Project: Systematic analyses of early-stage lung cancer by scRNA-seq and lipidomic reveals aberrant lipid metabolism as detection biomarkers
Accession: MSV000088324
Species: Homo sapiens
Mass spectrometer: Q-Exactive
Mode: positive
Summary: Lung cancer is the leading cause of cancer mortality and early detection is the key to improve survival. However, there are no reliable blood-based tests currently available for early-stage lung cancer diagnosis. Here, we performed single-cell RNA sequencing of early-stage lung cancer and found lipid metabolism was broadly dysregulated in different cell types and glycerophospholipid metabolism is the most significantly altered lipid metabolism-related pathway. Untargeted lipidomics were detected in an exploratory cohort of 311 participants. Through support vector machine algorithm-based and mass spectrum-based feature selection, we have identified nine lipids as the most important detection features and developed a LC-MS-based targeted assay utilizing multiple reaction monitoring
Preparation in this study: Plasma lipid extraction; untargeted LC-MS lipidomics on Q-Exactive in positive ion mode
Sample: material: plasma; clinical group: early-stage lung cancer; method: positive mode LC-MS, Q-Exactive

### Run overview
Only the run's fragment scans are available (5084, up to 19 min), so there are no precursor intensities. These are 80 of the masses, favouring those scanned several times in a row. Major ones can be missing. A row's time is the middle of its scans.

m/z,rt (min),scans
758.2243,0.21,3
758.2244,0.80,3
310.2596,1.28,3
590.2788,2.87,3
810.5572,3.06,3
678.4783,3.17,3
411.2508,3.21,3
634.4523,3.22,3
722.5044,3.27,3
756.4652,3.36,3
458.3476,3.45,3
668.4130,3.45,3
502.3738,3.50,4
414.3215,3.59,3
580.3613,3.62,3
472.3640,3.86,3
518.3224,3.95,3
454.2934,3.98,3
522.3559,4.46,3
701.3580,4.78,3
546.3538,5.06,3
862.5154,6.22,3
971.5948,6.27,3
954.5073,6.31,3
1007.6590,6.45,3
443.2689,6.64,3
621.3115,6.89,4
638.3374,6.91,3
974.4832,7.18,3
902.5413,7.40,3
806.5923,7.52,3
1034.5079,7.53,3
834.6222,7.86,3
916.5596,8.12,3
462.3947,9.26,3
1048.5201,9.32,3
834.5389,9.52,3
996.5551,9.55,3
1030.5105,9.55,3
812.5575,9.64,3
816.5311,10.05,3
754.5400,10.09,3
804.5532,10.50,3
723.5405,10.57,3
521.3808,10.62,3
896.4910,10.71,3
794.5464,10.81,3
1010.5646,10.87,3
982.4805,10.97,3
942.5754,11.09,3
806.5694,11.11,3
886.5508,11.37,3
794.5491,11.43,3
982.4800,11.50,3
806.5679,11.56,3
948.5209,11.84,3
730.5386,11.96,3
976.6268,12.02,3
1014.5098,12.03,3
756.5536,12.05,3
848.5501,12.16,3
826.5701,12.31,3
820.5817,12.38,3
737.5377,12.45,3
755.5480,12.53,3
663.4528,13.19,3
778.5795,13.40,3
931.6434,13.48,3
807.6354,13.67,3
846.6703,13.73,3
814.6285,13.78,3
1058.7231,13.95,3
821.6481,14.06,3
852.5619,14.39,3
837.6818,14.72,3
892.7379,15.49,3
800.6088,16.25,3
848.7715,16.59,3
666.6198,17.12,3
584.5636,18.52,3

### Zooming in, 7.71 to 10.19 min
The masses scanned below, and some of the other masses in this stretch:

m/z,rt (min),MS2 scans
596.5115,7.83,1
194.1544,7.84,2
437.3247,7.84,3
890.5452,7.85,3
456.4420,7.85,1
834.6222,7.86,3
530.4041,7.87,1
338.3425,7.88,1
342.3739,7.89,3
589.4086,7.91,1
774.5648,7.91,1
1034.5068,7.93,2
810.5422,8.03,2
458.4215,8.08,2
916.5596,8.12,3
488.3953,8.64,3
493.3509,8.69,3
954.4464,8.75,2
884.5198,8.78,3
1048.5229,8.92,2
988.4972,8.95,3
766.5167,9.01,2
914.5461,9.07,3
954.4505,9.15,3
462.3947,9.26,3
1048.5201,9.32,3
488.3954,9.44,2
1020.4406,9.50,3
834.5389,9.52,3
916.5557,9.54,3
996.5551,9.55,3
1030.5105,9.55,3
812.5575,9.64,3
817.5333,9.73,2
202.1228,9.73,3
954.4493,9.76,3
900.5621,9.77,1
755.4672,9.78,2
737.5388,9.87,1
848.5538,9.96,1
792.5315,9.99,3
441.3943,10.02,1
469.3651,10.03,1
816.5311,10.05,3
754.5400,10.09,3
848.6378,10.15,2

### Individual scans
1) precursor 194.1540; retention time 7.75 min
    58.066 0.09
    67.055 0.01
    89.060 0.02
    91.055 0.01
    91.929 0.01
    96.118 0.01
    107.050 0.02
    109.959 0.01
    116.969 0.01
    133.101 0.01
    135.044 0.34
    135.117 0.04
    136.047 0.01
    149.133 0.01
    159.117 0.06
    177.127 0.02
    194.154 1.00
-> Ion C12H20NO+, likely [M+H]+ of C12H19NO; structure open.

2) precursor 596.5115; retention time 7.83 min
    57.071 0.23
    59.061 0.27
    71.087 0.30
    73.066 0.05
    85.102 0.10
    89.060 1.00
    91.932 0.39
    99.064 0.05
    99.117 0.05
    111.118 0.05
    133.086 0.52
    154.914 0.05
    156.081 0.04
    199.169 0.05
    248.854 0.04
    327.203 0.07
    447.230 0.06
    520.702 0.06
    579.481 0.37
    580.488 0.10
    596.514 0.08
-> Tentatively CCCCCCCCCCCCCCCCCCOCCOCCOCCOCCOCCOCCOCCO or a related isomer (C32H66O8, [M+NH4]+). Confidence 0.58. Class: Organooxygen compounds.
Annotated peaks:
m/z 57.071 C4H9+
m/z 71.087 C5H11+
m/z 73.066 C4H9O+
m/z 85.102 C6H13+
m/z 99.117 C7H15+
m/z 111.118 C8H15+
m/z 156.081 C11H10N+
m/z 199.169 C12H23O2+
m/z 327.203 C14H31O8+
m/z 596.514 C32H70NO8+ (precursor)

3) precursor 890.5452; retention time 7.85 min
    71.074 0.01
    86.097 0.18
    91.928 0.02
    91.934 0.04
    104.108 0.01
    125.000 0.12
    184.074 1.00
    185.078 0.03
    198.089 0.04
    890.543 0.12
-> Best ion formula, uncertain: C47H82NNaO11P+. This ion alone may not settle the call. Confidence 0.53.
Annotated peaks:
m/z 86.097 C5H12N+

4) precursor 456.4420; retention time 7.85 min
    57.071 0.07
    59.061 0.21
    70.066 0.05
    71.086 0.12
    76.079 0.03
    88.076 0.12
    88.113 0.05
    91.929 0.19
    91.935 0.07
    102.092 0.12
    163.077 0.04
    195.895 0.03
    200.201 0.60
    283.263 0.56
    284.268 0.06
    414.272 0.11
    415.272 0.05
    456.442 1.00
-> Best ion formula, uncertain: C28H58NO3+. Confidence 0.89.
Annotated peaks:
m/z 57.071 C4H9+
m/z 71.086 C5H11+
m/z 200.201 C12H26NO+
m/z 283.263 C18H35O2+
m/z 456.442 C28H58NO3+ (precursor)

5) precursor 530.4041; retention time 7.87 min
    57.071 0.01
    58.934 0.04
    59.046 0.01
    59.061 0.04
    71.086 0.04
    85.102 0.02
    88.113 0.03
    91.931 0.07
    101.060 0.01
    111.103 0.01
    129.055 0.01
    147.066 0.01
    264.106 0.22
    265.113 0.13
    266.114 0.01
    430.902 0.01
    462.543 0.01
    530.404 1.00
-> Low-mass fragments fit 88.113 C5H14N+, 85.102 C6H13+, 71.086 C5H11+, 59.061 C2H7N2+, 57.071 C4H9+. No confident formula. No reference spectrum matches.

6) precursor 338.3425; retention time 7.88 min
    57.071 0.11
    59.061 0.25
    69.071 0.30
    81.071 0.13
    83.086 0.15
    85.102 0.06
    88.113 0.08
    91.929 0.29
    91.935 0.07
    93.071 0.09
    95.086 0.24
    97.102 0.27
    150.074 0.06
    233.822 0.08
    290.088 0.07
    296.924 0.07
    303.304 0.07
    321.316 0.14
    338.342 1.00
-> A weak lead: FA 22:1 amide, C22H43NO, [M+H]+. Confidence 0.52.
Annotated peaks:
m/z 57.071 C4H9+
m/z 69.071 C5H9+
m/z 81.071 C6H9+
m/z 83.086 C6H11+
m/z 85.102 C6H13+
m/z 88.113 C5H14N+
m/z 93.071 C7H9+
m/z 95.086 C7H11+
m/z 97.102 C7H13+
m/z 321.316 C22H41O+ loss of NH3
m/z 338.342 C22H44NO+ (precursor)

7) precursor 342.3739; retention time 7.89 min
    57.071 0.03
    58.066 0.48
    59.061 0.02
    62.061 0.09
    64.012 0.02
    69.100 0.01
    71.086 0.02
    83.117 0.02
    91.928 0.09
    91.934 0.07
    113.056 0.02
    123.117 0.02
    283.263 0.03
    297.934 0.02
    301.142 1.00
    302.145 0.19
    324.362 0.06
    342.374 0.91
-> Low-mass fragments fit 62.061 C2H8NO+, 58.066 C3H8N+. No confident formula. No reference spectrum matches.

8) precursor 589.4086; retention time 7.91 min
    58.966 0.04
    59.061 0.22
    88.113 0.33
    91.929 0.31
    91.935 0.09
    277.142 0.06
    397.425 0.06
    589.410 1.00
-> Best ion formula, uncertain: C33H58NaO7+. This ion alone may not settle the call.

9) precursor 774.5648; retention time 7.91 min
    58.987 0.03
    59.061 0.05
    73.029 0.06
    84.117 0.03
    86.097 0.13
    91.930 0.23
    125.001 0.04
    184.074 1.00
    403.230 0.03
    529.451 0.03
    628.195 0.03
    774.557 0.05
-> Probably PC 34:2;O, C42H80NO9P, as [M+H]+. Confidence 0.87.
Annotated peaks:
m/z 73.029 C3H5O2+
m/z 86.097 C5H12N+

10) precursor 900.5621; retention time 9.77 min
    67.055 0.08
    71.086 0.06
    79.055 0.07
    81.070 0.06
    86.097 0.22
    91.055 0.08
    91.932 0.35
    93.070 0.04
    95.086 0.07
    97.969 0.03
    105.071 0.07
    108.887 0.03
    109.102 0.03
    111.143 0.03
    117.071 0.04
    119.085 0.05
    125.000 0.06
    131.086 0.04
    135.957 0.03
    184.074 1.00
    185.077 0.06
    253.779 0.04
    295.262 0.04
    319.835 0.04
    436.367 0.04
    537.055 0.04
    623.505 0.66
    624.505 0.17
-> Best ion formula, uncertain: C47H83NO13P+. Confidence 0.86. Class: Glycerophospholipids. This scan alone may not settle the call.
Annotated peaks:
m/z 67.055 C5H7+
m/z 71.086 C5H11+
m/z 79.055 C6H7+
m/z 81.070 C6H9+
m/z 91.055 C7H7+
m/z 93.070 C7H9+
m/z 95.086 C7H11+
m/z 105.071 C8H9+
m/z 117.071 C9H9+
m/z 119.085 C9H11+
m/z 125.000 C2H6O4P+
m/z 131.086 C10H11+

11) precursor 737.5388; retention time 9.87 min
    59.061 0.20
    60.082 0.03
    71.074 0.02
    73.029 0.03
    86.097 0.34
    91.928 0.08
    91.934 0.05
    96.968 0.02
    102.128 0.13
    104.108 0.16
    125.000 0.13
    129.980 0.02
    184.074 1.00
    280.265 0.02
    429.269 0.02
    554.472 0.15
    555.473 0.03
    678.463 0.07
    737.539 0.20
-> Low-mass fragments fit 104.108 C5H14NO+, 102.128 C6H16N+, 86.097 C5H12N+, 59.061 C2H7N2+. Commonly read as 104.108 (choline), though other structures fit. No confident formula. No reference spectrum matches.

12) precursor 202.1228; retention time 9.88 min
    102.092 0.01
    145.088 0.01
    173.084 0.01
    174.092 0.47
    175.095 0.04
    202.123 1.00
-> [M+H]+ of C13H15NO; best candidate, uncertain: 6-ethoxy-2,4-dimethylquinoline, CCOc1ccc2nc(C)cc(C)c2c1. Confidence 0.67. Class: Quinolines and derivatives.
Structure candidates for C13H15NO [M+H]+, most likely first:
6-ethoxy-2,4-dimethylquinoline, CCOc1ccc2nc(C)cc(C)c2c1 (0.67)
something else (0.33)
Annotated peaks:
m/z 174.092 C11H12NO+ loss of C2H4
m/z 202.123 C13H16NO+ (precursor)

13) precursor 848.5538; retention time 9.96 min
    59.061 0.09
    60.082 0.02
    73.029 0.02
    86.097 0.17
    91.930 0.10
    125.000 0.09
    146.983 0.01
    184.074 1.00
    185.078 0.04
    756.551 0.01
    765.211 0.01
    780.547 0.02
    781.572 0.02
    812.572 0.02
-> Low-mass fragments fit 86.097 C5H12N+, 59.061 C2H7N2+. No confident formula. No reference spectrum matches.

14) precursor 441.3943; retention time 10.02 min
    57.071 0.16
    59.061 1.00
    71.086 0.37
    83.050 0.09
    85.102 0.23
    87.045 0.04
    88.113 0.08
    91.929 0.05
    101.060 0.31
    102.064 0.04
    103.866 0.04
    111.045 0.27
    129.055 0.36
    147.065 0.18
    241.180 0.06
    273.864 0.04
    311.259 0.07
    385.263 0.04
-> Ion C27H53O4+, likely [M+H]+ of C27H52O4; structure open. Confidence 0.90. Class: Fatty Acyls.
Structure candidates for C27H52O4 [M+H]+, most likely first:
CCCCCCCCCCCCCOC(=O)CCCCC(=O)OCCCCCCCC (in silico) (0.14)
something else (0.86)
Annotated peaks:
m/z 57.071 C4H9+
m/z 71.086 C5H11+
m/z 83.050 C5H7O+
m/z 85.102 C6H13+
m/z 87.045 C4H7O2+
m/z 101.060 C5H9O2+
m/z 111.045 C6H7O2+
m/z 129.055 C6H9O3+
m/z 147.065 C6H11O4+
m/z 241.180 C14H25O3+
m/z 311.259 C19H35O3+

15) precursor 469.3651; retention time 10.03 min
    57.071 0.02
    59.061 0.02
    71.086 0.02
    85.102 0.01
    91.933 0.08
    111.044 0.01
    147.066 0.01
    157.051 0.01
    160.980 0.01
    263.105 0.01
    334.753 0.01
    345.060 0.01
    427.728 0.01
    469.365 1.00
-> Low-mass fragments fit 85.102 C6H13+, 71.086 C5H11+, 59.061 C2H7N2+, 57.071 C4H9+. No confident formula. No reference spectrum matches.

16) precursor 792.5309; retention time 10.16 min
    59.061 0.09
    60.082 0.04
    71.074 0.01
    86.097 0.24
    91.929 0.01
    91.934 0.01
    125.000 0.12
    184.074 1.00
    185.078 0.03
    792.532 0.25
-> Low-mass fragments fit 86.097 C5H12N+, 59.061 C2H7N2+. No confident formula. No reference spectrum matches.

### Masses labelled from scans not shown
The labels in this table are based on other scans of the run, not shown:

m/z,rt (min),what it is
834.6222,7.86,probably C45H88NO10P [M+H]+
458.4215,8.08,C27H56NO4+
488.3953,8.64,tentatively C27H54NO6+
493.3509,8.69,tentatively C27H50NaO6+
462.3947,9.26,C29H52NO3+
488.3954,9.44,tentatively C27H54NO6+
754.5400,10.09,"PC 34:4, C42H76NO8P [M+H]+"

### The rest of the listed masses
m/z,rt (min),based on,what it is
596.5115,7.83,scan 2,"tentatively CCCCCCCCCCCCCCCCCCOCCOCCOCCOCCOCCOCCOCCO or an isomer, C32H66O8 [M+NH4]+, usually a lab contaminant"
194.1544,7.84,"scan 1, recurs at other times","probably C12H19NO [M+H]+ (perhaps background, or a peak's tail)"
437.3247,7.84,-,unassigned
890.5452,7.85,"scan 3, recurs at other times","tentatively C47H82NNaO11P+ (perhaps background, or a peak's tail)"
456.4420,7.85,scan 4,tentatively C28H58NO3+
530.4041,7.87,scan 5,unassigned
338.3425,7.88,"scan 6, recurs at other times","tentatively FA 22:1 amide, C22H43NO [M+H]+, usually a lab contaminant (perhaps background, or a peak's tail)"
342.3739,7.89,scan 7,unassigned
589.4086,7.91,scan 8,tentatively C33H58NaO7+
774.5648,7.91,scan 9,"likely PC 34:2;O, C42H80NO9P [M+H]+"
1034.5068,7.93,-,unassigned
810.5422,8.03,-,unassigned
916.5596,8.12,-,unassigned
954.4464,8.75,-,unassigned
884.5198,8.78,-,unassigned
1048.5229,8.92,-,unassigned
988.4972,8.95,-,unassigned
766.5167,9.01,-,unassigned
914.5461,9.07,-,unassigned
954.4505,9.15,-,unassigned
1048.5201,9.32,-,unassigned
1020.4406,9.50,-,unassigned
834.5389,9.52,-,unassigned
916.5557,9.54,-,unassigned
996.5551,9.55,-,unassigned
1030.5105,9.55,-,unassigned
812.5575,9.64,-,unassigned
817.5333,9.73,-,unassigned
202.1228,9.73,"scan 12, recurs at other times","tentatively 6-ethoxy-2,4-dimethylquinoline, C13H15NO [M+H]+ (perhaps background, or a peak's tail)"
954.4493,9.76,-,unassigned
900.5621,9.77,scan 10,tentatively C47H83NO13P+
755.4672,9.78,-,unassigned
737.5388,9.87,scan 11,unassigned
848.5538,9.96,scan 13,unassigned
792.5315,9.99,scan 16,unassigned
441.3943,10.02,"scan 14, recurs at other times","probably C27H52O4 [M+H]+ (perhaps background, or a peak's tail)"
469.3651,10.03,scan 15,unassigned
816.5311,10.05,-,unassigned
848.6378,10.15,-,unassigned